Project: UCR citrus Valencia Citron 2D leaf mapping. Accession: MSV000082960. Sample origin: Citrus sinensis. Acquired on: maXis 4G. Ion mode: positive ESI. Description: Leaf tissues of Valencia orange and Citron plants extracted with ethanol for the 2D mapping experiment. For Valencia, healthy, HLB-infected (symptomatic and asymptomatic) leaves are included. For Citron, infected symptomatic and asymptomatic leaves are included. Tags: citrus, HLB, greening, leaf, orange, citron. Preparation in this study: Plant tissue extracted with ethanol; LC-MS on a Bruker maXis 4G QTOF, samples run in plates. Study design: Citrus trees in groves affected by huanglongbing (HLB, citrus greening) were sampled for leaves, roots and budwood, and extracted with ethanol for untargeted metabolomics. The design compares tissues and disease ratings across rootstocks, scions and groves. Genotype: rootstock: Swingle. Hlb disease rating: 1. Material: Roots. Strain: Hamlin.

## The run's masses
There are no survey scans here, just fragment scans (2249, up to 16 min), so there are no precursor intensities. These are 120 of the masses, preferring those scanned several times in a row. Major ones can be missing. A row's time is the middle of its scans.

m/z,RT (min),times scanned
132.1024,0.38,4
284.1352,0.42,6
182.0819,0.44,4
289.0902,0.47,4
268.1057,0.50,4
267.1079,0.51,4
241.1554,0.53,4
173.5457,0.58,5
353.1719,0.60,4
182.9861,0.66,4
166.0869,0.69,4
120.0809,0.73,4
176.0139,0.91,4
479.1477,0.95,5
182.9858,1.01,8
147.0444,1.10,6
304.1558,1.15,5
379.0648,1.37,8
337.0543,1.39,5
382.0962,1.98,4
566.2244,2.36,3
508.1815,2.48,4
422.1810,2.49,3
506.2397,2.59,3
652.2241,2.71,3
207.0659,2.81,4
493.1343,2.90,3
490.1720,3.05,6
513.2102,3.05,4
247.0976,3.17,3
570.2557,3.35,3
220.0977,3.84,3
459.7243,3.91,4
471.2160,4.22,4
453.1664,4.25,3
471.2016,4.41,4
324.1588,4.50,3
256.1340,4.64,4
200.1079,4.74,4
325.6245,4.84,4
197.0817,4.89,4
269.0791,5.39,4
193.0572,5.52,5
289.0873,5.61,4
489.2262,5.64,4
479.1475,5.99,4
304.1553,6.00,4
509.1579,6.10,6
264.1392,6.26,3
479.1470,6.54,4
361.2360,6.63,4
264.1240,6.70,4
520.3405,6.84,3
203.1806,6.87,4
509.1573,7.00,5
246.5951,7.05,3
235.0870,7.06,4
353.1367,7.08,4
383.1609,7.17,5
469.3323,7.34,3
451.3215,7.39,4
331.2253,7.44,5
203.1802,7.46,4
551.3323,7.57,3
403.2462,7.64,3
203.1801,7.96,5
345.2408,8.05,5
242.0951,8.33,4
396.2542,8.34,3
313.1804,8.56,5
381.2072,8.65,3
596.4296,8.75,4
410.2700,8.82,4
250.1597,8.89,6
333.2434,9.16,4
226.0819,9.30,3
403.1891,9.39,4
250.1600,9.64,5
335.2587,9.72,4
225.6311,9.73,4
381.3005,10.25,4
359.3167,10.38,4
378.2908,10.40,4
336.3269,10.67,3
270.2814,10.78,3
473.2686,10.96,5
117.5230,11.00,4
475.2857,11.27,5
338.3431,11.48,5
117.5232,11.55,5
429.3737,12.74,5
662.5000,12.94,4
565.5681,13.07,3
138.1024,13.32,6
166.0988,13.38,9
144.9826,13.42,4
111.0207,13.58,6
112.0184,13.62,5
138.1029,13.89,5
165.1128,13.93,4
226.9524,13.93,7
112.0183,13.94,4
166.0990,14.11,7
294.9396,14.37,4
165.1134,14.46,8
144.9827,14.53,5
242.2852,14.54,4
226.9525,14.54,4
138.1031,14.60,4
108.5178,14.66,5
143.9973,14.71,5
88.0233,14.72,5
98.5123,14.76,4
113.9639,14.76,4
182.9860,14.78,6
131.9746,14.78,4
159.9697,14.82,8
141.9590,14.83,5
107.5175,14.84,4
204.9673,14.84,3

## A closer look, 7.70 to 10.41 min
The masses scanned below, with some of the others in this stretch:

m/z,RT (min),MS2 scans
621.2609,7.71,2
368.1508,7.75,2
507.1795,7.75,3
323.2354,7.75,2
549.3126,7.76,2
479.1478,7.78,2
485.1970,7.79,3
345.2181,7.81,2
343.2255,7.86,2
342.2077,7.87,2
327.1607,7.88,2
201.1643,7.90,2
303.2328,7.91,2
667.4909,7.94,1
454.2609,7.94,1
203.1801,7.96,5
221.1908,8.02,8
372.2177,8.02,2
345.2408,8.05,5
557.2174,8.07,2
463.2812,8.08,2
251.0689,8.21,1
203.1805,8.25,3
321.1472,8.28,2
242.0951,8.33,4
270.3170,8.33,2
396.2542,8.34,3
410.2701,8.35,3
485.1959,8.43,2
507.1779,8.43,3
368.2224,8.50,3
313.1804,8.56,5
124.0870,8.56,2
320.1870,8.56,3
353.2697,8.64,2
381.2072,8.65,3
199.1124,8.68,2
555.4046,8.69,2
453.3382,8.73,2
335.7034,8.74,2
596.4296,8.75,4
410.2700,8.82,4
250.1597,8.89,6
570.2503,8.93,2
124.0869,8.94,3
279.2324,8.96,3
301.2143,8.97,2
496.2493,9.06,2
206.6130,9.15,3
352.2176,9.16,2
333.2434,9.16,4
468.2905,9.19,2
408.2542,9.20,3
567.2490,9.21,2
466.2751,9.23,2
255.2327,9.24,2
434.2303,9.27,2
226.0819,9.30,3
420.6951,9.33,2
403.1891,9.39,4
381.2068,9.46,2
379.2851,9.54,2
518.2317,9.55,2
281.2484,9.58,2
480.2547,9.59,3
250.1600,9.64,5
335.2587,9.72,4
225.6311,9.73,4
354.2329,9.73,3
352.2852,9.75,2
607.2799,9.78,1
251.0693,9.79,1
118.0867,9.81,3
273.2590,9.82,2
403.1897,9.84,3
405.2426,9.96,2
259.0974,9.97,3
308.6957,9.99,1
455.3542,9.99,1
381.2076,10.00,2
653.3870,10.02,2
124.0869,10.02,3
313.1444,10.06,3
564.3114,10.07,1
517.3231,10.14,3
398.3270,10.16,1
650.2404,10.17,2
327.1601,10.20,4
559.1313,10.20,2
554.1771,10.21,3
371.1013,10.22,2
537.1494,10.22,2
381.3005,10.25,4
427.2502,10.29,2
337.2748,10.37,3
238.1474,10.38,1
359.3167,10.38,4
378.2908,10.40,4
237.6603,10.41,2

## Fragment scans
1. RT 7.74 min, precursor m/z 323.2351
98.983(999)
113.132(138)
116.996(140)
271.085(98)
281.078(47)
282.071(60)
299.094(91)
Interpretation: Likely formula C16H35O4P ([M+H]+, ion C16H36O4P+). Likely class: Organic phosphoric acids and derivatives. A better scan would help confirm this.
Candidates for C16H35O4P [M+H]+, with the chance of each:
- 0.27 Bis(2-ethylhexyl) phosphate, CCCCC(CC)COP(=O)(O)OCC(CC)CCCC
- 0.73 something else
Assigned peaks:
- 98.983 H4O4P+
- 113.132 C8H17+

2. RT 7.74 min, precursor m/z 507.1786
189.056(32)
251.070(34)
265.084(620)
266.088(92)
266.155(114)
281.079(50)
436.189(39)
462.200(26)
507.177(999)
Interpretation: Best ion formula, uncertain: C30H28NaO6+.
Assigned peaks:
- 189.056 C11H9O3+
- 265.084 C15H14NaO3+
- 281.079 C15H14NaO4+
- 507.177 precursor

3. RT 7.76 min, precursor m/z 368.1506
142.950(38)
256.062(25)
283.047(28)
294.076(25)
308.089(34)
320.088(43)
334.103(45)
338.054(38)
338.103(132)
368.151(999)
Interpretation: Best ion formula, uncertain: C21H22NO5+. A better scan would help confirm this.

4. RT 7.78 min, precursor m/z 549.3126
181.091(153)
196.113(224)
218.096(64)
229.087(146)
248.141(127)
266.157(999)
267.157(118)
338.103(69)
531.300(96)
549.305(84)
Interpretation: Best ion formula, uncertain: C36H41N2O3+.
Assigned peaks:
- 196.113 C14H14N+
- 218.096 C16H12N+
- 229.087 C14H13O3+
- 266.157 C18H20NO+
- 531.300 C36H39N2O2+ loss of H2O

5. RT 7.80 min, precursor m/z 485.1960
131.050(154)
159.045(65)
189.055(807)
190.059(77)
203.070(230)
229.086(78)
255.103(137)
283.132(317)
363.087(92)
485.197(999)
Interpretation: Likely formula C30H28O6 ([M+H]+, ion C30H29O6+). Likely class: Coumarins and derivatives.
Assigned peaks:
- 131.050 C9H7O+
- 159.045 C10H7O2+
- 189.055 C11H9O3+
- 203.070 C12H11O3+
- 229.086 C14H13O3+
- 255.103 C16H15O3+
- 283.132 C18H19O3+
- 363.087 C21H15O6+ loss of C9H14
- 485.197 precursor

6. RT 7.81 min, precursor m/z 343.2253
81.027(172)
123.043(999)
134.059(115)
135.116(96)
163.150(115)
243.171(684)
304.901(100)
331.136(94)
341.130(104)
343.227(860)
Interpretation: Likely formula C20H32O3 ([M+Na]+, ion C20H32NaO3+). Likely class: Prenol lipids. A better scan would help confirm this.
Assigned peaks:
- 163.150 C12H19+ loss of C8H13NaO3
- 243.171 C15H24NaO+ loss of C5H8O2
- 343.227 precursor

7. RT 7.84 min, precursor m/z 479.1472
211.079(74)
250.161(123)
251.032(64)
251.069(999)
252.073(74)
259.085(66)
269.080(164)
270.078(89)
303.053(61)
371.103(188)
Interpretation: Best ion formula, uncertain: C28H24NaO6+. A better scan would help confirm this.
Assigned peaks:
- 251.032 C13H8NaO4+
- 371.103 C25H16NaO2+ loss of C3H8O4

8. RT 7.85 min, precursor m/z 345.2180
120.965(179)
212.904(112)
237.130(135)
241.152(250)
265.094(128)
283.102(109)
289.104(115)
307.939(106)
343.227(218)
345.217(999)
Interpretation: Elutes with scan 1, and the two masses fit one molecule, C16H35O4P, as [M+H]+ there and [M+Na]+ here. The ion is then C16H35NaO4P+.

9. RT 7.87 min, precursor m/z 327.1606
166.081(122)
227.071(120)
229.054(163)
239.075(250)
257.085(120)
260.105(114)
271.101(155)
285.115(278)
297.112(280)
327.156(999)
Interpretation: Losses from the precursor: C3H6 to 285.115, C4H8 to 271.101.

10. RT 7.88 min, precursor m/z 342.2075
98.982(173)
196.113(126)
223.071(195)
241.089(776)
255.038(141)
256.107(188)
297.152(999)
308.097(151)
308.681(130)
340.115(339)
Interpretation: Best ion formula, uncertain: C21H28NO3+. Much of the strong signal is not assigned to this ion.

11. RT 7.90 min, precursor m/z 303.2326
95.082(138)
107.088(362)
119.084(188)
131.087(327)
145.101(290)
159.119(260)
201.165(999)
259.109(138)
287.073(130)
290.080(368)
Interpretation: The ion is C20H31O2+. Much of the strong signal is not assigned to this ion.

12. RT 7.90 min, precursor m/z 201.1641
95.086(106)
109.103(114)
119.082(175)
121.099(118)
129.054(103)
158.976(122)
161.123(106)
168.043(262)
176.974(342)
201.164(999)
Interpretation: Best ion formula, uncertain: C15H21+. A better scan would help confirm this.

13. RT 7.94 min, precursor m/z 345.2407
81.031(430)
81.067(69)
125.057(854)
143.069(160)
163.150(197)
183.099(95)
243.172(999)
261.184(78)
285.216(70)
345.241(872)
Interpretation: Likely formula C20H34O3 ([M+Na]+, ion C20H34NaO3+).
Candidates for C20H34O3 [M+Na]+, with the chance of each:
- 0.11 CC(C)CC(=O)OC1CC2(C)OC(C)(C)C1CC1C(C)CCC12
- 0.05 CC1=CCC2(C)CCC(O)(C(C)C)C2C(OC(=O)CC(C)C)C1
- 0.04 CCC(C)C(=O)OC(C)(C)C12CC3CC(C1)C(C(C)(C)O)(C3)C2
- 0.80 something else
Assigned peaks:
- 81.031 C3H6NaO+
- 125.057 C5H10NaO2+
- 143.069 C5H12NaO3+
- 163.150 C12H19+ loss of C8H15NaO3
- 183.099 C8H16NaO3+ loss of C12H18
- 243.172 C15H24NaO+ loss of C5H10O2
- 261.184 C15H26NaO2+ loss of C5H8O

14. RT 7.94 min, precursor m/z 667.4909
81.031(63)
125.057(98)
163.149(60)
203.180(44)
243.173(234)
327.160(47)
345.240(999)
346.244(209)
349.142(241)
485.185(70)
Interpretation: Best ion formula, uncertain: C40H68NaO6+.
Assigned peaks:
- 81.031 C3H6NaO+
- 125.057 C5H10NaO2+
- 163.149 C12H19+
- 203.180 C15H23+
- 243.173 C15H24NaO+
- 345.240 C20H34NaO3+

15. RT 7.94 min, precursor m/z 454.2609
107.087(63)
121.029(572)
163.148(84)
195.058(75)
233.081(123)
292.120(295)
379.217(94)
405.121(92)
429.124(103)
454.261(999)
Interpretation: Low-mass fragments fit 107.087 C8H11+. Candidate ion formulas, none certain: C24H40NO5S+ 0.18.

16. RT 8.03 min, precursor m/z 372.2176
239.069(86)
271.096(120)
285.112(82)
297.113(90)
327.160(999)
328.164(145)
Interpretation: Best ion formula, uncertain: C22H30NO4+.
Assigned peaks:
- 271.096 C16H15O4+ loss of C6H15N
- 285.112 C17H17O4+ loss of C5H13N
- 327.160 C20H23O4+ loss of C2H7N

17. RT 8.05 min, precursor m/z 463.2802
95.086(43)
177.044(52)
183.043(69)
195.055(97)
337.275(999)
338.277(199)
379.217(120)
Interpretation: Likely formula C23H43O7P ([M+H]+, ion C23H44O7P+). Likely class: Glycerophospholipids. A better scan would help confirm this.
Candidates for C23H43O7P [M+H]+, with the chance of each:
- 0.45 CCCCCC=CCC=CCCCCCCCC(=O)OCC(O)COP(=O)(O)OCC
- 0.04 CCCCCC=CCC=CCCCCCCCC(=O)OCC(O)COP(=O)(OC)OC (in silico)
- 0.03 CCCCCC=CCC=CCCCCCCCC(=O)OC(CO)COP(=O)(O)OCC (in silico)
- 0.48 something else
Assigned peaks:
- 95.086 C7H11+
- 183.043 C5H12O5P+
- 337.275 C21H37O3+ loss of C2H7O4P

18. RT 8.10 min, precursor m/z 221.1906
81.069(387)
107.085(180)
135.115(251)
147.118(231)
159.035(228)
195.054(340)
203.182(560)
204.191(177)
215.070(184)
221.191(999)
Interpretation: The ion is C15H25O+. Much of the strong signal is not assigned to this ion.

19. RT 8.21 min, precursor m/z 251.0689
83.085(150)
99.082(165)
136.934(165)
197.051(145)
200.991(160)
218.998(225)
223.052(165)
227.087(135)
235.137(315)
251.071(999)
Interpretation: The ion is C14H12NaO3+. Another ion of the same compound would help confirm this.

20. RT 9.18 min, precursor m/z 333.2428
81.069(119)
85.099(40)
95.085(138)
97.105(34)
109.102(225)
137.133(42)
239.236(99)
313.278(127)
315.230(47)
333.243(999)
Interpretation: The ion is C21H33O3+.
Assigned peaks:
- 81.069 C6H9+
- 95.085 C7H11+
- 109.102 C8H13+
- 137.133 C10H17+ loss of C11H16O3
- 333.243 precursor

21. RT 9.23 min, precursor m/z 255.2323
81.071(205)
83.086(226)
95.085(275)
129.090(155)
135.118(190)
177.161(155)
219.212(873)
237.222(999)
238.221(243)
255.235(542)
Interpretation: The ion is C16H31O2+.
Assigned peaks:
- 81.071 C6H9+ loss of C10H22O2
- 83.086 C6H11+ loss of C10H20O2
- 95.085 C7H11+ loss of C9H20O2
- 129.090 C7H13O2+ loss of C9H18
- 135.118 C10H15+
- 219.212 C16H27+ loss of 2 H2O
- 237.222 C16H29O+ loss of H2O
- 255.235 precursor

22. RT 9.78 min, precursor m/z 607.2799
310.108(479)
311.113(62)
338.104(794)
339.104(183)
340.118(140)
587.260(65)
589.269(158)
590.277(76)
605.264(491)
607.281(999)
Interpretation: Best ion formula, uncertain: C37H39N2O6+.
Assigned peaks:
- 310.108 C18H16NO4+
- 338.104 C19H16NO5+
- 339.104 C23H15O3+
- 340.118 C19H18NO5+
- 589.269 C37H37N2O5+ loss of H2O
- 607.281 precursor

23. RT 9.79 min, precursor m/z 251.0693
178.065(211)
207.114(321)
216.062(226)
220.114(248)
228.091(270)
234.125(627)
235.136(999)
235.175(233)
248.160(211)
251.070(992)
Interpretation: Best ion formula, uncertain: C14H12NaO3+. Another ion of the same compound would help confirm this.

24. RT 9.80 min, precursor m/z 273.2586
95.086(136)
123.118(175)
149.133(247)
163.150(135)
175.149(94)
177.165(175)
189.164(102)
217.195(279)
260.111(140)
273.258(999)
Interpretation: The ion is C20H33+.
Assigned peaks:
- 95.086 C7H11+ loss of C13H22
- 123.118 C9H15+ loss of C11H18
- 149.133 C11H17+ loss of C9H16
- 163.150 C12H19+ loss of C8H14
- 175.149 C13H19+ loss of C7H14
- 177.165 C13H21+ loss of C7H12
- 189.164 C14H21+ loss of C6H12
- 217.195 C16H25+ loss of C4H8
- 273.258 precursor

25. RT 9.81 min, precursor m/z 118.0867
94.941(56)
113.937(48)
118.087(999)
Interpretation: Best ion formula, uncertain: C5H12NO2+. A better scan would help confirm this.

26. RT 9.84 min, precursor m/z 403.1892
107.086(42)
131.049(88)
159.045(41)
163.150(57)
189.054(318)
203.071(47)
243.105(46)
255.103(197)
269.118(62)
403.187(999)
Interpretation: [M+Na]+ of C24H28O4; a weak lead is Clausarin, C=CC(C)(C)c1cc2c(O)c3c(c(C(C)(C)C=C)c2oc1=O)OC(C)(C)C=C3 or something close to it. Another ion of the same compound would help confirm this.
Assigned peaks:
- 107.086 C8H11+
- 131.049 C9H7O+
- 159.045 C10H7O2+
- 163.150 C12H19+
- 203.071 C12H11O3+
- 243.105 C15H15O3+ loss of C9H13NaO
- 255.103 C16H15O3+ loss of C8H13NaO
- 403.187 precursor

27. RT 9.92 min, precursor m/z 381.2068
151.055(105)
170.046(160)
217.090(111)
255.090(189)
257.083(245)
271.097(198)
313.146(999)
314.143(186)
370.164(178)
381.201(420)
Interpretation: Likely formula C24H28O4 ([M+H]+, ion C24H29O4+). A better scan would help confirm this.
Assigned peaks:
- 151.055 C12H7+
- 257.083 C15H13O4+ loss of C9H16
- 271.097 C16H15O4+ loss of C8H14
- 313.146 C19H21O4+ loss of C5H8

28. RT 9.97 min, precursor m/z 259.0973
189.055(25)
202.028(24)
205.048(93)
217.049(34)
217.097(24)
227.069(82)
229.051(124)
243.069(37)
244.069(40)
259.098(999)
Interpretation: The ion is C15H15O4+. A better scan would help confirm this.

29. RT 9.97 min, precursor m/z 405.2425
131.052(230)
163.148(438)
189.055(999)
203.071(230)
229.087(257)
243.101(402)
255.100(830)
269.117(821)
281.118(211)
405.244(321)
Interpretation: Candidate ion formulas, none certain: C19H37N2O5S+ 0.13.

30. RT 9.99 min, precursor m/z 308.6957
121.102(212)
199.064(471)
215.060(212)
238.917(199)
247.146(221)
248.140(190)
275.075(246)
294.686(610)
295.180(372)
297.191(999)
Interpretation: No annotation.

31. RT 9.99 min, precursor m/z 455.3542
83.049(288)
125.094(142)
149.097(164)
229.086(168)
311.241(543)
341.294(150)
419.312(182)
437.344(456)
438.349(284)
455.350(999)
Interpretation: Best ion formula, uncertain: C30H47O3+.

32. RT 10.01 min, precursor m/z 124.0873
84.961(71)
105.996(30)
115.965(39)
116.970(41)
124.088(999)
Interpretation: Best ion formula, uncertain: C6H10N3+.

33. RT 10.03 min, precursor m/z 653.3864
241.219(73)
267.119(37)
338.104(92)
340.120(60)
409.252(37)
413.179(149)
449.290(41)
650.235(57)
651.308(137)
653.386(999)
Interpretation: Likely formula C33H58O11 ([M+Na]+, ion C33H58NaO11+). A better scan would help confirm this.
Assigned peaks:
- 241.219 C15H29O2+
- 653.386 precursor

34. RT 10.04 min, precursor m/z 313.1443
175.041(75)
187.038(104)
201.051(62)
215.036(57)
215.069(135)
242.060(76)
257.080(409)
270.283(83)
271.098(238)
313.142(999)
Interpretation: Likely formula C19H20O4 ([M+H]+, ion C19H21O4+).
Assigned peaks:
- 175.041 C10H7O3+ loss of C9H14O
- 215.036 C12H7O4+ loss of C7H14
- 215.069 C13H11O3+ loss of C6H10O
- 257.080 C15H13O4+ loss of C4H8
- 271.098 C16H15O4+ loss of C3H6
- 313.142 precursor

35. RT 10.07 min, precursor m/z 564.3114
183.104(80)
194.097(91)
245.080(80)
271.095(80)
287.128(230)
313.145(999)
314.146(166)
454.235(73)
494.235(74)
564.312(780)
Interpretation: Best ion formula, uncertain: C37H42NO4+.
Assigned peaks:
- 183.104 C10H15O3+
- 194.097 C14H12N+
- 245.080 C14H13O4+
- 271.095 C16H15O4+
- 287.128 C17H19O4+
- 313.145 C19H21O4+
- 494.235 C32H32NO4+ loss of C5H10
- 564.312 precursor

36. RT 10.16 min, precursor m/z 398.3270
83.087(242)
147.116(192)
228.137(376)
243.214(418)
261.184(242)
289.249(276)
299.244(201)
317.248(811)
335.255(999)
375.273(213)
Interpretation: Best ion formula, uncertain: C23H44NO4+. Much of the strong signal is not assigned to this ion.

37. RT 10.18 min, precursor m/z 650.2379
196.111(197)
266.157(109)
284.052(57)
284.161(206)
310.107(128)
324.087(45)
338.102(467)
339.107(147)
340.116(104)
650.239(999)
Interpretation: Candidate ion formulas, none certain: C38H36NO9+ 0.14.

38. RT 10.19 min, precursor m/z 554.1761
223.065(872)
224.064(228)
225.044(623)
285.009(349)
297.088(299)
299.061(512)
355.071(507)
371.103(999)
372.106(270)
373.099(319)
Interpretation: Likely siloxane background ion.

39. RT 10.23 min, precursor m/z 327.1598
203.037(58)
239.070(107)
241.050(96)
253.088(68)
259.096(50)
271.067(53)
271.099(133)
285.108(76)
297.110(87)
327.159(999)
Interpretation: Likely formula C20H22O4 ([M+H]+, ion C20H23O4+).

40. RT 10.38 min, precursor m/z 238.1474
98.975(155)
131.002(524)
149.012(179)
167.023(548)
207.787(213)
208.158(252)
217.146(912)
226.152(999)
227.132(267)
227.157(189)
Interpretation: No annotation.

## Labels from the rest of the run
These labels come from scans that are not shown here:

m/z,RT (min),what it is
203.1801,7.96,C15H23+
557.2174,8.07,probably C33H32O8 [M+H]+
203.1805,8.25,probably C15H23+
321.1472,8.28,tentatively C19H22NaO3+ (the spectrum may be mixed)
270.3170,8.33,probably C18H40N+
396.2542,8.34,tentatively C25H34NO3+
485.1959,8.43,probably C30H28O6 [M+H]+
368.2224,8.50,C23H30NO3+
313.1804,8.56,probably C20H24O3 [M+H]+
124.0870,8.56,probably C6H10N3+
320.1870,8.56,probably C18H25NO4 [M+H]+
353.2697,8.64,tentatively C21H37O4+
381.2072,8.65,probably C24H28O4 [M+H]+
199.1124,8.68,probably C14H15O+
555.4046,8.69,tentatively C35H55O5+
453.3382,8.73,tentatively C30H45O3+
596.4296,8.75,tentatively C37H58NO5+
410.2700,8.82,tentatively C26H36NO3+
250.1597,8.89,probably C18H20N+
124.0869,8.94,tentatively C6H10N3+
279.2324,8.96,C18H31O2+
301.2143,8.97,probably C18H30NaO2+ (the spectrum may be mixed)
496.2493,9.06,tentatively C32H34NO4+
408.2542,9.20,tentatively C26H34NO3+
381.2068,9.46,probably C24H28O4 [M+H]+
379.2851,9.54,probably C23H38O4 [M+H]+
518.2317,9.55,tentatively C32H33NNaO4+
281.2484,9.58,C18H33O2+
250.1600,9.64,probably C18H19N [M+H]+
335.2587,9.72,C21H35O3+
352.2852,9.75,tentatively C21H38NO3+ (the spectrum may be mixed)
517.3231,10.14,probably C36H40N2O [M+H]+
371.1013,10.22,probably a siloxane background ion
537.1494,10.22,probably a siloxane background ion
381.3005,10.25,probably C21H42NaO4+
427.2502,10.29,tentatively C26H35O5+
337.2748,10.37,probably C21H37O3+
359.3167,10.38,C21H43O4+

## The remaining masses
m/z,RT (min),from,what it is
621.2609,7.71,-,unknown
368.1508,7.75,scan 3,tentatively C21H22NO5+
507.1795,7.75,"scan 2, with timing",probably [M+Na]+ of the molecule that gives 485.1970 (C30H28O6)
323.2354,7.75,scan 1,probably C16H35O4P [M+H]+
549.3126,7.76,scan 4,tentatively C36H41N2O3+
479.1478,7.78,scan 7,tentatively C28H24NaO6+
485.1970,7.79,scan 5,probably C30H28O6 [M+H]+
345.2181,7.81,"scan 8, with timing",probably [M+Na]+ of the molecule that gives 323.2354 (C16H35O4P)
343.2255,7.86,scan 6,probably C20H32O3 [M+Na]+
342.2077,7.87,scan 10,tentatively C21H28NO3+ (the spectrum may be mixed)
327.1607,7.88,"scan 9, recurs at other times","unknown (perhaps background, or a peak's tail)"
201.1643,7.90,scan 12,tentatively C15H21+
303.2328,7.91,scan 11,probably C20H31O2+ (the spectrum may be mixed)
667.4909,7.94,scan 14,tentatively C40H68NaO6+
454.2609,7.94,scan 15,unknown
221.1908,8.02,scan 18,probably C15H25O+ (the spectrum may be mixed)
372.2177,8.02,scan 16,tentatively C22H30NO4+
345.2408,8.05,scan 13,probably C20H34O3 [M+Na]+
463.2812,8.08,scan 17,probably C23H43O7P [M+H]+
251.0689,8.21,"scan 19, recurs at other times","probably C14H12NaO3+ (perhaps background, or a peak's tail)"
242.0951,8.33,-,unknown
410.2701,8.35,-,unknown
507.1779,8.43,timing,probably [M+Na]+ of the molecule that gives 485.1959 (C30H28O6)
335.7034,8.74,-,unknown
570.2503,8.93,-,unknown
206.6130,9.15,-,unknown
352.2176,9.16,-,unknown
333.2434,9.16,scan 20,C21H33O3+
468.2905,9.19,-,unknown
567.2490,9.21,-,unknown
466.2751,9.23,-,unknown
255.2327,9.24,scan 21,C16H31O2+
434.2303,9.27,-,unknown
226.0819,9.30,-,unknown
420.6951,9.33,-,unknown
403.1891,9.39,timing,probably [M+Na]+ of the molecule that gives 381.2068 (C24H28O4)
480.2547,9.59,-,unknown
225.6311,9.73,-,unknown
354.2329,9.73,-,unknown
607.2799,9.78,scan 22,tentatively C37H39N2O6+
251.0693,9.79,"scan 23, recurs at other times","tentatively C14H12NaO3+ (perhaps background, or a peak's tail)"
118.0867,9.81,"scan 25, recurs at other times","tentatively C5H12NO2+ (perhaps background, or a peak's tail)"
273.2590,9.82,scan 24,C20H33+
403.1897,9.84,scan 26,"tentatively Clausarin or an isomer, C24H28O4 [M+Na]+"
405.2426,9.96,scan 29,unknown
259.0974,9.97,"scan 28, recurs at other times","probably C15H15O4+ (perhaps background, or a peak's tail)"
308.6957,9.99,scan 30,unknown
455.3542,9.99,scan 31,tentatively C30H47O3+
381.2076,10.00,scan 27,probably C24H28O4 [M+H]+
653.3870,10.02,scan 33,probably C33H58O11 [M+Na]+
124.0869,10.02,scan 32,tentatively C6H10N3+
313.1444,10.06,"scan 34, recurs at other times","probably C19H20O4 [M+H]+ (perhaps background, or a peak's tail)"
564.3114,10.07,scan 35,tentatively C37H42NO4+
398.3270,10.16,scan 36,tentatively C23H44NO4+ (the spectrum may be mixed)
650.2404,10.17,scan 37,unknown
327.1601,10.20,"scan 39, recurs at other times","probably C20H22O4 [M+H]+ (perhaps background, or a peak's tail)"
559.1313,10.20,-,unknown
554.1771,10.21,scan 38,probably a siloxane background ion
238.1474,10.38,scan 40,unknown
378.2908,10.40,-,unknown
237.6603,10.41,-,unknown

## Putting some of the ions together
- At 7.75 min, 2 masses probably come from one molecule, C16H35O4P: 323.2354 [M+H]+ and 345.2181 [M+Na]+.
- At 7.79 min, 2 masses probably come from one molecule, C30H28O6: 485.1970 [M+H]+ and 507.1795 [M+Na]+.
- At 8.43 min, 2 masses probably come from one molecule, C30H28O6: 485.1959 [M+H]+ and 507.1779 [M+Na]+.
- At 9.46 min, 2 masses probably come from one molecule, C24H28O4: 381.2068 [M+H]+ and 403.1891 [M+Na]+.